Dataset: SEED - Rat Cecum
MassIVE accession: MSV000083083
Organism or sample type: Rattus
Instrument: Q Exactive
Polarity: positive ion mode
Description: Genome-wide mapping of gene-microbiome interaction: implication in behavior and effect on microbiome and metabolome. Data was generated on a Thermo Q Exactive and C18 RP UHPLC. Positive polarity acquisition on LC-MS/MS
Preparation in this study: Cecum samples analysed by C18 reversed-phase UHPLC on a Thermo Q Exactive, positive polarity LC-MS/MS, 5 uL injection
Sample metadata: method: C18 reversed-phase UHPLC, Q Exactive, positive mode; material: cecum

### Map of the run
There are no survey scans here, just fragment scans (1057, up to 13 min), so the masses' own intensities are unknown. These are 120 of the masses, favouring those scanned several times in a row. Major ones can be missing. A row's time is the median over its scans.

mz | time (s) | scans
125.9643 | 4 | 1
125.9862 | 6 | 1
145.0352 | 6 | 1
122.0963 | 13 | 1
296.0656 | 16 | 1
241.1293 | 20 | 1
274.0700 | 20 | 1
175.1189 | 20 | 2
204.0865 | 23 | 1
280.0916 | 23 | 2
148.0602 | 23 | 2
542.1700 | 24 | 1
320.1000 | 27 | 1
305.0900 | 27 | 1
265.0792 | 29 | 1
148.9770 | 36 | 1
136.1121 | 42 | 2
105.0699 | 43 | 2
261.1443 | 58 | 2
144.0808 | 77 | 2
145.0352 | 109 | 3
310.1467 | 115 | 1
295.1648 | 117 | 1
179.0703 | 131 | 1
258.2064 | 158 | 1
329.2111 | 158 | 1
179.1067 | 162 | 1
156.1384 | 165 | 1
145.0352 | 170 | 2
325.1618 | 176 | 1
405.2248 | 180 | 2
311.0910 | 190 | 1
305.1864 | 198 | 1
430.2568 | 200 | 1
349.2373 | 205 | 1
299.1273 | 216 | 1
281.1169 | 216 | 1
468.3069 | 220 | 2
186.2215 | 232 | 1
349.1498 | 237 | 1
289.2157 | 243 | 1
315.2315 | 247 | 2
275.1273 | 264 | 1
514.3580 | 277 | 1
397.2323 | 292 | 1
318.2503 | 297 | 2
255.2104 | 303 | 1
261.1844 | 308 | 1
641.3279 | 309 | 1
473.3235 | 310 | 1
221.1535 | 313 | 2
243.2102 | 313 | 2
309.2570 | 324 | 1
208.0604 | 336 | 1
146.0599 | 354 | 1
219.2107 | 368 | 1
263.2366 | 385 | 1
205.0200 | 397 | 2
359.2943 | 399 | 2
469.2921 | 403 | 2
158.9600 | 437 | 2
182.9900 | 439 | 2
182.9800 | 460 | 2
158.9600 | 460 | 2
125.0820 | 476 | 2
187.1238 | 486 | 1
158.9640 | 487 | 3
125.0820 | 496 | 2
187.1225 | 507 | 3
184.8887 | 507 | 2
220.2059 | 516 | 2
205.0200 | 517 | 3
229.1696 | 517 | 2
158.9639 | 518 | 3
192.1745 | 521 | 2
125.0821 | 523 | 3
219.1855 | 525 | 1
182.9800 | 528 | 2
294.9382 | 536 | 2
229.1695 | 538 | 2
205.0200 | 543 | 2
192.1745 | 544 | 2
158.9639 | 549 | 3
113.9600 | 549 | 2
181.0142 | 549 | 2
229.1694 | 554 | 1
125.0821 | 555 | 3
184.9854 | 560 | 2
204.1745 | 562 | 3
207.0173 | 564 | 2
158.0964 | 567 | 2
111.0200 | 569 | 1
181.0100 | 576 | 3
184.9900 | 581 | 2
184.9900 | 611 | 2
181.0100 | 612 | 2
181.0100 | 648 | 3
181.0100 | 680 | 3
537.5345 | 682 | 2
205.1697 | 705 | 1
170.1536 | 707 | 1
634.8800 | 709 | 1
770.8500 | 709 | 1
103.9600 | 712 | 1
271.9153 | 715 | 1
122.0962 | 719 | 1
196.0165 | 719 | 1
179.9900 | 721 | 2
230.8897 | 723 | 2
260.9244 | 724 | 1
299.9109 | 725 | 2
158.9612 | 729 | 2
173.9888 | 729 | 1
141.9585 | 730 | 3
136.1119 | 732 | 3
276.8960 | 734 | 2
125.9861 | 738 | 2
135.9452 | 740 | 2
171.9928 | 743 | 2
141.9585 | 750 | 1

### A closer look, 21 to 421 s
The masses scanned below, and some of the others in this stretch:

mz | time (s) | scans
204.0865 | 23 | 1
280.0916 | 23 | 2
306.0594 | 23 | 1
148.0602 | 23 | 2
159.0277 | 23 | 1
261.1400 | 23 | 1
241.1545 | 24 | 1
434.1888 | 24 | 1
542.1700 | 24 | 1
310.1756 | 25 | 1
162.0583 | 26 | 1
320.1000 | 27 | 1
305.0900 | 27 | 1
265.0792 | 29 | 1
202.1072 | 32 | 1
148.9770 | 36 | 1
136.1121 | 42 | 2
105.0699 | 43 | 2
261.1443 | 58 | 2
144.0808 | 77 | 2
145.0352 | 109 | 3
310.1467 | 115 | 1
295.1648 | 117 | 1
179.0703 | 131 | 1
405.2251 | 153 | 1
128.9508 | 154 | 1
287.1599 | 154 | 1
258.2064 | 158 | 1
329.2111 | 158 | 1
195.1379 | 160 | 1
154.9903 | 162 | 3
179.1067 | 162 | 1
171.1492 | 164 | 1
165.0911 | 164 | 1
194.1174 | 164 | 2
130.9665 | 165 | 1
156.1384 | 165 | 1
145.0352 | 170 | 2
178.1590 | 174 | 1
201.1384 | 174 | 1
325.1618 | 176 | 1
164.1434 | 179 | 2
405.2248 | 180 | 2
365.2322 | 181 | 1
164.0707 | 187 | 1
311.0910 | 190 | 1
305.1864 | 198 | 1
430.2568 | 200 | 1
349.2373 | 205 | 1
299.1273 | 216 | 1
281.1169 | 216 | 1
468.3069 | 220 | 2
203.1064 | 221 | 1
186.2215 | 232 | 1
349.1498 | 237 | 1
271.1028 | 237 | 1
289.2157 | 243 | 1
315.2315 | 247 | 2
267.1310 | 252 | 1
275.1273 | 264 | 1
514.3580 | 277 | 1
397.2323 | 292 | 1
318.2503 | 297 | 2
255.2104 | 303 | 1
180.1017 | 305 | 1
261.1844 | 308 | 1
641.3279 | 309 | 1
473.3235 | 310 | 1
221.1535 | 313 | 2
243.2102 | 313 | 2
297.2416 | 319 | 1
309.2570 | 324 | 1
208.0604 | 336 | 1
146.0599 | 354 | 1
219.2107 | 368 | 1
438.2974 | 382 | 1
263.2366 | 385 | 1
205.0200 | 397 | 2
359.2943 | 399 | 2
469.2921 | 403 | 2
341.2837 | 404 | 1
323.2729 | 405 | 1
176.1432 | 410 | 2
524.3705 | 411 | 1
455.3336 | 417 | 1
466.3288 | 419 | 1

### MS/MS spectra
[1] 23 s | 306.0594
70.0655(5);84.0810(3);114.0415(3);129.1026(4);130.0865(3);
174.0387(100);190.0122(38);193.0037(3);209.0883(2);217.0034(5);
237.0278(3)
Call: Ion formula probably C10H13KN5O4+. Another ion of the same compound would help confirm this.
Peaks:
  m/z 190.0122 C5H5KN5O+
  m/z 70.0655 C4H8N+

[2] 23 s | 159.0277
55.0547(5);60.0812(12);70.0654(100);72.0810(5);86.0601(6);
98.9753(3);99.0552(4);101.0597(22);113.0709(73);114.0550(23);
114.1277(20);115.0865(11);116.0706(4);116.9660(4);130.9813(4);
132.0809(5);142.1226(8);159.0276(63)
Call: Composition C5H4N4NaO+; not identified further. May be an in-source fragment. Much of the strong signal is not assigned to this ion.

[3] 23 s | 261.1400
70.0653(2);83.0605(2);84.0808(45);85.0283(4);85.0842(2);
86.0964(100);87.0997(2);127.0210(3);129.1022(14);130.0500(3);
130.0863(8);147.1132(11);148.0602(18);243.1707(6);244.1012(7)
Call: Fragments with one fitting formula: 147.1132 C6H15N2O2+, 84.0808 C5H10N+. No confident formula. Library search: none.

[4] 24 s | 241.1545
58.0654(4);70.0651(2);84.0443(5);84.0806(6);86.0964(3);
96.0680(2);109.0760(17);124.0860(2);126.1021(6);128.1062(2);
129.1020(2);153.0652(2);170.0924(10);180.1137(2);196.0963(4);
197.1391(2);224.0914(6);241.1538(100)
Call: Ion formula probably C12H21N2O3+. A better scan would help confirm this.
Peaks:
  m/z 241.1538 C12H21N2O3+ precursor
  m/z 196.0963 C10H14NO3+
  m/z 180.1137 C11H16O2+•
  m/z 153.0652 C7H9N2O2+
  m/z 129.1020 C6H13N2O+
  m/z 128.1062 C7H14NO+
  m/z 109.0760 C6H9N2+
  m/z 86.0964 C5H12N+
  m/z 84.0806 C5H10N+
  m/z 84.0443 C4H6NO+
  m/z 70.0651 C4H8N+
  m/z 58.0654 C3H8N+

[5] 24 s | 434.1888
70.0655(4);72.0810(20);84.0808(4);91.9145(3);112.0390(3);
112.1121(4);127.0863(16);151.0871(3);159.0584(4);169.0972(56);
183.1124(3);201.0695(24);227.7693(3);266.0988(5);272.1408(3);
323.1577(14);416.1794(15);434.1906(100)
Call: Ion formula probably C17H32N5O4S2+.
Peaks:
  m/z 434.1906 C17H32N5O4S2+ precursor
  m/z 416.1794 C17H30N5O3S2+
  m/z 323.1577 C12H27N4O2S2+
  m/z 266.0988 C9H20N3O2S2+
  m/z 183.1124 C9H15N2O2+
  m/z 169.0972 C8H13N2O2+
  m/z 159.0584 C6H11N2OS+
  m/z 151.0871 C8H11N2O+
  m/z 127.0863 C6H11N2O+
  m/z 112.1121 C7H14N+
  m/z 112.0390 C5H6NO2+
  m/z 84.0808 C5H10N+
  m/z 72.0810 C4H10N+
  m/z 70.0655 C4H8N+

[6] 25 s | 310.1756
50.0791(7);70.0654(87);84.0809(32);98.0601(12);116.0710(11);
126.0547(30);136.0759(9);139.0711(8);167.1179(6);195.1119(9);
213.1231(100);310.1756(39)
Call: Likely Pro-Pro-Pro, O=C(O)C1CCCN1C(=O)C1CCCN1C(=O)C1CCCN1 or a close isomer (C15H23N3O4, [M+H]+). Likely class: Polypeptides.
Peaks:
  m/z 310.1756 C15H24N3O4+ precursor
  m/z 213.1231 C10H17N2O3+
  m/z 195.1119 C10H15N2O2+
  m/z 167.1179 C9H15N2O+
  m/z 139.0711 C3H11N2O4+
  m/z 136.0759 C8H10NO+
  m/z 126.0547 C6H8NO2+
  m/z 116.0710 C5H10NO2+
  m/z 98.0601 C5H8NO+
  m/z 84.0809 C5H10N+
  m/z 70.0654 C4H8N+

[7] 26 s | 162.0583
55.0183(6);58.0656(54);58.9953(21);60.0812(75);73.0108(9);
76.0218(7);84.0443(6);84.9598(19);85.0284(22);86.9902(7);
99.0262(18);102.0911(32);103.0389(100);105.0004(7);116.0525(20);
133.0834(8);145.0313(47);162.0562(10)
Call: Likely formula C6H11NO2S ([M+H]+, ion C6H12NO2S+). Likely class: Carboxylic acids and derivatives.
Peaks:
  m/z 145.0313 C6H9O2S+
  m/z 116.0525 C5H10NS+
  m/z 105.0004 C3H5O2S+
  m/z 102.0911 C5H12NO+
  m/z 99.0262 C5H7S+
  m/z 86.9902 C3H3OS+
  m/z 85.0284 C4H5O2+
  m/z 84.0443 C4H6NO+
  m/z 76.0218 C2H6NS+
  m/z 73.0108 C3H5S+
  m/z 60.0812 C3H10N+
  m/z 58.9953 C2H3S+
  m/z 58.0656 C3H8N+
  m/z 55.0183 C3H3O+
Ranked candidates for C6H11NO2S [M+H]+:
  0.13 CC1(C)NC(C(=O)O)CS1
  0.12 2-ethyl-1,3-thiazolidine-4-carboxylic acid, CCC1NC(C(=O)O)CS1
  0.75 not listed

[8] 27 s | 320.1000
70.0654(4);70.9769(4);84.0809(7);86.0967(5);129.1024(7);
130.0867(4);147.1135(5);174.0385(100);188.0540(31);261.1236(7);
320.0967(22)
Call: Fragments with one fitting formula: 129.1024 C6H13N2O+, 84.0809 C5H10N+. No confident formula. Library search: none.

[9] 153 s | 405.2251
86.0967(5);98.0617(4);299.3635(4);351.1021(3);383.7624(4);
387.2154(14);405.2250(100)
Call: Neutral losses: H2O to 387.2154. Fragments with one fitting formula: 86.0967 C5H12N+. No confident formula. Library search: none.

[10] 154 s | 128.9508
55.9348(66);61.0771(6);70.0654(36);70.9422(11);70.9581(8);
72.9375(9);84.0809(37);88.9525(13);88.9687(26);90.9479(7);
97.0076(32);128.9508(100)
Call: Likely inorganic or metal-containing ion.

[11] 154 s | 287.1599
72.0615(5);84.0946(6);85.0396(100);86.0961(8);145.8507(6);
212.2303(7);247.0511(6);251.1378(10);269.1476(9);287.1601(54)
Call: Likely formula C13H22N2O5 ([M+H]+, ion C13H23N2O5+).
Peaks:
  m/z 287.1601 C13H23N2O5+ precursor
  m/z 86.0961 C5H12N+
  m/z 85.0396 C3H5N2O+
Ranked candidates for C13H22N2O5 [M+H]+:
  0.13 O=C(O)CCCCCCCC(C(=O)O)C1CNC(=O)N1 (in silico)
  0.87 not listed

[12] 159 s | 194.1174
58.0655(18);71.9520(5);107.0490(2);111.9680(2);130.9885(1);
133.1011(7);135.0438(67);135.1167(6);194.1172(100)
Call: Tentatively (4-carboxyphenyl)methyl-trimethylazanium, C[N+](C)(C)Cc1ccc(C(=O)O)cc1 (C11H16NO2, [M]+).
Peaks:
  m/z 194.1172 C11H16NO2+ precursor
  m/z 135.1167 C10H15+
  m/z 135.0438 C8H7O2+
  m/z 133.1011 C10H13+
  m/z 58.0655 C3H8N+
Ranked candidates for C11H16NO2 [M]+:
  0.57 (4-carboxyphenyl)methyl-trimethylazanium, C[N+](C)(C)Cc1ccc(C(=O)O)cc1
  0.06 (3-carboxyphenyl)methyl-trimethylazanium, C[N+](C)(C)Cc1cccc(C(=O)O)c1
  0.37 not listed

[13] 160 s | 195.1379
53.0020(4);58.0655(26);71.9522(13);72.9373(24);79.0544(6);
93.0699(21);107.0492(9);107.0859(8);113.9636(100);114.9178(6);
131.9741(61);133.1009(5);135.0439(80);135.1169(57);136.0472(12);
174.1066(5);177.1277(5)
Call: Likely formula C12H18O2 ([M+H]+, ion C12H19O2+). Much of the strong signal is not assigned to this ion.

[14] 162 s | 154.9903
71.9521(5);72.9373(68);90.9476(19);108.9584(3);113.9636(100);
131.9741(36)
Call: Likely inorganic or metal-containing ion.

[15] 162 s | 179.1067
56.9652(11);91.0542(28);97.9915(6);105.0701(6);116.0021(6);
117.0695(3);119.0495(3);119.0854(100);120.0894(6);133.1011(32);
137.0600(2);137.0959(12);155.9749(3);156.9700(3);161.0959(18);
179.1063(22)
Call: Likely formula C11H14O2 ([M+H]+, ion C11H15O2+).
Peaks:
  m/z 179.1063 C11H15O2+ precursor
  m/z 161.0959 C11H13O+
  m/z 137.0959 C9H13O+
  m/z 133.1011 C10H13+
  m/z 119.0854 C9H11+
  m/z 105.0701 C8H9+
  m/z 91.0542 C7H7+

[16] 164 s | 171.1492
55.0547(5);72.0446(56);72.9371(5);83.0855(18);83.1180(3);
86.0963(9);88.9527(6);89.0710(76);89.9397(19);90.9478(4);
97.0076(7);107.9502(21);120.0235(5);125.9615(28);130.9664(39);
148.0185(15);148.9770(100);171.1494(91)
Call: Ion formula probably C9H19N2O+.

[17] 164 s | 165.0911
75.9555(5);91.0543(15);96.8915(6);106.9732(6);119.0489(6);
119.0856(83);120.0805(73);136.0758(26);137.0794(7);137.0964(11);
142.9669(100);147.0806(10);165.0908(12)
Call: Neutral losses: H2O to 147.0806, CO to 137.0964, CH2O2 to 119.0856. Fragments with one fitting formula: 137.0964 C9H13O+, 136.0758 C8H10NO+, 120.0805 C8H10N+, 119.0856 C9H11+, 91.0543 C7H7+. No confident formula. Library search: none.

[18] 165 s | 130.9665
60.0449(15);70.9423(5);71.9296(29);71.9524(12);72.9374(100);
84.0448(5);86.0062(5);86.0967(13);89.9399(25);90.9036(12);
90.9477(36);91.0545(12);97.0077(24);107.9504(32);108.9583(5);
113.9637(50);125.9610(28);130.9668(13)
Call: Likely inorganic or metal-containing ion.

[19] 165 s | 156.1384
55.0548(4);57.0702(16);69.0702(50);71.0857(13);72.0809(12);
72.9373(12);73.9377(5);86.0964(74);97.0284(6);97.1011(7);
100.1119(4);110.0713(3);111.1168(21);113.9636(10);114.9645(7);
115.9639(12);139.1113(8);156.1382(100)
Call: Tentatively the lipid FA 9:1 amide (C9H17NO, [M+H]+).
Peaks:
  m/z 156.1382 C9H18NO+ precursor
  m/z 139.1113 C9H15O+
  m/z 111.1168 C8H15+
  m/z 100.1119 C6H14N+
  m/z 97.1011 C7H13+
  m/z 86.0964 C5H12N+
  m/z 72.0809 C4H10N+
  m/z 71.0857 C5H11+
  m/z 69.0702 C5H9+
  m/z 57.0702 C4H9+
  m/z 55.0548 C4H7+

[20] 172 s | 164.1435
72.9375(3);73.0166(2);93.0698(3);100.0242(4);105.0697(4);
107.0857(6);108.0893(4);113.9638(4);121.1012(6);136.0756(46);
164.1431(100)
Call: Composition C11H18N+; not identified further. A better scan would help confirm this.

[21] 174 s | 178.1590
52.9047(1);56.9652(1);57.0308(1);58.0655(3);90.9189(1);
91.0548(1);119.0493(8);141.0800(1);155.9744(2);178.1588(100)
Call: Ion formula probably C12H20N+.

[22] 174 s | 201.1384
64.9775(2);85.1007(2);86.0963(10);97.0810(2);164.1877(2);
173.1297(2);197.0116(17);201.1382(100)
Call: Ion formula probably C13H17N2+. A better scan would help confirm this.

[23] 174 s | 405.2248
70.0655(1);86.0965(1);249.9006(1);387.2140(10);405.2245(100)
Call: Likely formula C21H34O6 ([M+Na]+, ion C21H34NaO6+).
Peaks:
  m/z 405.2245 C21H34NaO6+ precursor
  m/z 387.2140 C21H32NaO5+
Ranked candidates for C21H34O6 [M+Na]+:
  0.36 Stemphyloxin I, CCC(CO)C1C(C)(O)C(=O)C2CC(C)(O)CC(C)C2C1(C)C(=O)C=CO
  0.04 Bicycloalternarene A, CC(C)=CCCC(C)(O)C(O)CCC(C)(O)C1CC2=C(CCC(O)C2=O)O1
  0.60 not listed

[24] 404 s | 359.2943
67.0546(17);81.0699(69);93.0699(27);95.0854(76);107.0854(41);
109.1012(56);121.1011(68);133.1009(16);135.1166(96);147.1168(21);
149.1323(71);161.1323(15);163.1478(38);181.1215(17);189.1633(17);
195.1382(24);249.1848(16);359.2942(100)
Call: [M+H-H2O]+, C24H40O3, CC(CCC(=O)O)C1CCC2C3CCC4CC(O)CCC4(C)C3CCC12C, Lithocholic acid [level 2]. Class: Lipids and lipid-like molecules > Steroids and steroid derivatives.
Peaks:
  m/z 359.2942 C24H39O2+ precursor
  m/z 249.1848 C16H25O2+
  m/z 195.1382 C12H19O2+
  m/z 189.1633 C14H21+
  m/z 181.1215 C11H17O2+
  m/z 163.1478 C12H19+
  m/z 161.1323 C12H17+
  m/z 149.1323 C11H17+
  m/z 147.1168 C11H15+
  m/z 135.1166 C10H15+
  m/z 133.1009 C10H13+
  m/z 121.1011 C9H13+
  m/z 109.1012 C8H13+
  m/z 107.0854 C8H11+
  m/z 95.0854 C7H11+
  m/z 93.0699 C7H9+
  m/z 81.0699 C6H9+
  m/z 67.0546 C5H7+

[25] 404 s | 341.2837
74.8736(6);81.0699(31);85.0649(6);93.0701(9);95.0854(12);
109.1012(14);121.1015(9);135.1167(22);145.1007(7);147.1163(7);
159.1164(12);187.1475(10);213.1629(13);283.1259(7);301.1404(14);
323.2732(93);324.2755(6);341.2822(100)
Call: Composition C24H37O+; not identified further. Likely class: Steroids and steroid derivatives.
Peaks:
  m/z 341.2822 C24H37O+ precursor
  m/z 323.2732 C24H35+
  m/z 213.1629 C16H21+
  m/z 187.1475 C14H19+
  m/z 159.1164 C12H15+
  m/z 147.1163 C11H15+
  m/z 145.1007 C11H13+
  m/z 135.1167 C10H15+
  m/z 121.1015 C9H13+
  m/z 109.1012 C8H13+
  m/z 95.0854 C7H11+
  m/z 93.0701 C7H9+
  m/z 85.0649 C5H9O+
  m/z 81.0699 C6H9+
Ranked candidates:
  0.04 CC(CCC=O)C1CCC2C3CCC4CC(O)CCC4(C)C3=CCC12C as [M+H-H2O]+
  0.03 CC(=O)CCCC1CCC2C3CC=C4CC(O)CCC4(C)C3CCC12C as [M+H-H2O]+
  0.03 Lithocholic acid, CC(CCC(=O)O)C1CCC2C3CCC4CC(O)CCC4(C)C3CCC12C as [M+H-2H2O]+
  0.90 not listed

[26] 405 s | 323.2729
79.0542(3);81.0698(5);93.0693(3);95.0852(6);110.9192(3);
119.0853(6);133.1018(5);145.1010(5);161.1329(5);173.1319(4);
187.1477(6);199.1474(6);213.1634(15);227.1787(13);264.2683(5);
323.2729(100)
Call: Ion formula probably C24H35+.
Peaks:
  m/z 323.2729 C24H35+ precursor
  m/z 227.1787 C17H23+
  m/z 213.1634 C16H21+
  m/z 199.1474 C15H19+
  m/z 187.1477 C14H19+
  m/z 173.1319 C13H17+
  m/z 161.1329 C12H17+
  m/z 145.1010 C11H13+
  m/z 133.1018 C10H13+
  m/z 119.0853 C9H11+
  m/z 95.0852 C7H11+
  m/z 93.0693 C7H9+
  m/z 81.0698 C6H9+
  m/z 79.0542 C6H7+

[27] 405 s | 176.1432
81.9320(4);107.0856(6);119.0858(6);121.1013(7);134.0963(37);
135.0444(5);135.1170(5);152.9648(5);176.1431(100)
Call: Composition C12H18N+; not identified further.
Peaks:
  m/z 176.1431 C12H18N+ precursor
  m/z 135.1170 C10H15+
  m/z 134.0963 C9H12N+
  m/z 121.1013 C9H13+
  m/z 119.0858 C9H11+
  m/z 107.0856 C8H11+

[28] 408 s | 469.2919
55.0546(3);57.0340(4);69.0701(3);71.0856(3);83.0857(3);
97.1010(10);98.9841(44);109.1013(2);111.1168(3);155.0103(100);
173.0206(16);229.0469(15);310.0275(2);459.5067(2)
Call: [M+H]+ of LPG O-16:1, C22H45O8P.
Peaks:
  m/z 229.0469 C6H14O7P+
  m/z 173.0206 C3H10O6P+
  m/z 155.0103 C3H8O5P+
  m/z 98.9841 H4O4P+
  m/z 97.1010 C7H13+

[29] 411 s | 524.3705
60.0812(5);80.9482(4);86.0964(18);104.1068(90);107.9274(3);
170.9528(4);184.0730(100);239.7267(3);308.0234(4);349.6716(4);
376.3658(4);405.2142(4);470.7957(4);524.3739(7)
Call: Level 3: LPC 18:0 | C26H54NO7P | [M+H]+.
Peaks:
  m/z 524.3739 C26H55NO7P+ precursor
  m/z 184.0730 C5H15NO4P+
  m/z 104.1068 C5H14NO+
  m/z 86.0964 C5H12N+
  m/z 60.0812 C3H10N+

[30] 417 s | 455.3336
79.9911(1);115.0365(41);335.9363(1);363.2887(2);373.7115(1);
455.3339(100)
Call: Composition C24H48NaO6+; not identified further.
Peaks:
  m/z 455.3339 C24H48NaO6+ precursor
  m/z 363.2887 C23H39O3+
  m/z 115.0365 C3H8NaO3+

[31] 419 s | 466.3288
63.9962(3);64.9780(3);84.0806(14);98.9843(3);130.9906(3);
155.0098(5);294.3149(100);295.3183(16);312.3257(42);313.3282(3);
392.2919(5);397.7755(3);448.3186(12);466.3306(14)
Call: Likely formula C23H48NO6P ([M+H]+, ion C23H49NO6P+). Likely class: Glycerophospholipids.
Peaks:
  m/z 466.3306 C23H49NO6P+ precursor
  m/z 448.3186 C23H47NO5P+
  m/z 392.2919 C20H43NO4P+
  m/z 312.3257 C20H42NO+
  m/z 294.3149 C20H40N+
  m/z 155.0098 C3H8O5P+
  m/z 84.0806 C5H10N+
Ranked candidates for C23H48NO6P [M+H]+:
  0.09 CCCCCCCCC=CCCCCCCCCNCCOP(=O)(O)OCC(O)CO (in silico)
  0.91 not listed

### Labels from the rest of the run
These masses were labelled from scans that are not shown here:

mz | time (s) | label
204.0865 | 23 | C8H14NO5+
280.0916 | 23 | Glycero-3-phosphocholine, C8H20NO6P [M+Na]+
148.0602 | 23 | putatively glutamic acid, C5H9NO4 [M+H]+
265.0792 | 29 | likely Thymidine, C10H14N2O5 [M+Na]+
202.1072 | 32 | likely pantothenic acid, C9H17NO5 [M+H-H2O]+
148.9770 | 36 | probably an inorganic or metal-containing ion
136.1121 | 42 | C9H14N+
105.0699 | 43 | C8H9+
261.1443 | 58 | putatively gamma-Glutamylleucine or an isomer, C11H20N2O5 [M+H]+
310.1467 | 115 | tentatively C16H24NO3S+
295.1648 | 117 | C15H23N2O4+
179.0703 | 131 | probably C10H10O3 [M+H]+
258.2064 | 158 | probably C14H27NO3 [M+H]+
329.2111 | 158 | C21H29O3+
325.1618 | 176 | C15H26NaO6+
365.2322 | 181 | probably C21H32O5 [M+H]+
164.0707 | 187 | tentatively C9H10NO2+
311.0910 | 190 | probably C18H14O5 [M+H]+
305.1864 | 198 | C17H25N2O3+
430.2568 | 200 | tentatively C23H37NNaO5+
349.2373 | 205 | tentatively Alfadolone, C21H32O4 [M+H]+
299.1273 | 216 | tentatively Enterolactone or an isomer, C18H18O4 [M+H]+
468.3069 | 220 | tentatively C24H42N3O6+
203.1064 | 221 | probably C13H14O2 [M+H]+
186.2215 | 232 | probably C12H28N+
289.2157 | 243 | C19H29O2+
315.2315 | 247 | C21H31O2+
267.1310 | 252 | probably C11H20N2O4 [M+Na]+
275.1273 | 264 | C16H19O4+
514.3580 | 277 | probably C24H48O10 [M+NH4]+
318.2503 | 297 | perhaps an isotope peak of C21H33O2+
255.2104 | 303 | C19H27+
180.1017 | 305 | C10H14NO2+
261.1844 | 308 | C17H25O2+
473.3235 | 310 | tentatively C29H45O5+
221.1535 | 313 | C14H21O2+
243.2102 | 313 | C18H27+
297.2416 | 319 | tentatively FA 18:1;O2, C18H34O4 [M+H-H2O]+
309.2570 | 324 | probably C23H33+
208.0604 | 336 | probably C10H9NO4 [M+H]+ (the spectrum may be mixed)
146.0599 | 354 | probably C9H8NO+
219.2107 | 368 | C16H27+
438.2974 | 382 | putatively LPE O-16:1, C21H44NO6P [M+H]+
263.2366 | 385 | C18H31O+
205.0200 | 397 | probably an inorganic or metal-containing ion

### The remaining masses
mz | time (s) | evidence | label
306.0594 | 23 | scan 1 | tentatively C10H13KN5O4+
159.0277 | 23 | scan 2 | probably C5H4N4NaO+ (the spectrum may be mixed)
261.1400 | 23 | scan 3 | unassigned
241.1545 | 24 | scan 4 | tentatively C12H21N2O3+
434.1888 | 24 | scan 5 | tentatively C17H32N5O4S2+
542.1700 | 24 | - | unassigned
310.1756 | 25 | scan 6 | likely Pro-Pro-Pro or an isomer, C15H23N3O4 [M+H]+
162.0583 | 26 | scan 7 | probably C6H11NO2S [M+H]+
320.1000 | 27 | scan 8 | unassigned
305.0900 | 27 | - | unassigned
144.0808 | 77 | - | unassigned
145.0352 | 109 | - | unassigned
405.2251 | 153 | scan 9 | unassigned
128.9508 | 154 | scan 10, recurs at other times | probably an inorganic or metal-containing ion (perhaps background, or a peak's tail)
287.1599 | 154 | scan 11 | probably C13H22N2O5 [M+H]+
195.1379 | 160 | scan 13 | probably C12H18O2 [M+H]+ (the spectrum may be mixed)
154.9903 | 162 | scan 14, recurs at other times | probably an inorganic or metal-containing ion (perhaps background, or a peak's tail)
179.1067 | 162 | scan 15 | probably C11H14O2 [M+H]+
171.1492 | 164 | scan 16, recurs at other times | tentatively C9H19N2O+ (perhaps background, or a peak's tail)
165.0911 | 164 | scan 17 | unassigned
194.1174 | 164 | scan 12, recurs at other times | tentatively (4-carboxyphenyl)methyl-trimethylazanium, C11H16NO2 [M]+, usually a lab contaminant (perhaps background, or a peak's tail)
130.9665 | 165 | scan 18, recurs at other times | probably an inorganic or metal-containing ion (perhaps background, or a peak's tail)
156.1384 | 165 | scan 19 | tentatively FA 9:1 amide, C9H17NO [M+H]+
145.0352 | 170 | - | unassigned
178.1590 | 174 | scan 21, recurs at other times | tentatively C12H20N+ (perhaps background, or a peak's tail)
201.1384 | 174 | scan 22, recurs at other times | tentatively C13H17N2+ (perhaps background, or a peak's tail)
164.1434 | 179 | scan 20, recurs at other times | probably C11H18N+ (perhaps background, or a peak's tail)
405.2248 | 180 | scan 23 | probably C21H34O6 [M+Na]+
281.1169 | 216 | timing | probably [M+H-H2O]+ of the molecule that gives 299.1273 (tentatively Enterolactone or an isomer)
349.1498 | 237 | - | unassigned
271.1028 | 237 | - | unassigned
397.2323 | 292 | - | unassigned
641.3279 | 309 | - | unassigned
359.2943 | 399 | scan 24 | putatively Lithocholic acid, C24H40O3 [M+H-H2O]+
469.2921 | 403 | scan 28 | LPG O-16:1, C22H45O8P [M+H]+
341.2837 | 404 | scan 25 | C24H37O+
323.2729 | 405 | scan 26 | tentatively C24H35+
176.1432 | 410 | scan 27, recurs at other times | C12H18N+ (perhaps background, or a peak's tail)
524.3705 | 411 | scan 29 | LPC 18:0, C26H54NO7P [M+H]+
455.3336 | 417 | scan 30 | C24H48NaO6+
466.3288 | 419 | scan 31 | probably C23H48NO6P [M+H]+

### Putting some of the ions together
- At 216 s, 2 masses probably come from one molecule, tentatively Enterolactone or an isomer (C18H18O4): 299.1273 [M+H]+ and 281.1169 [M+H-H2O]+.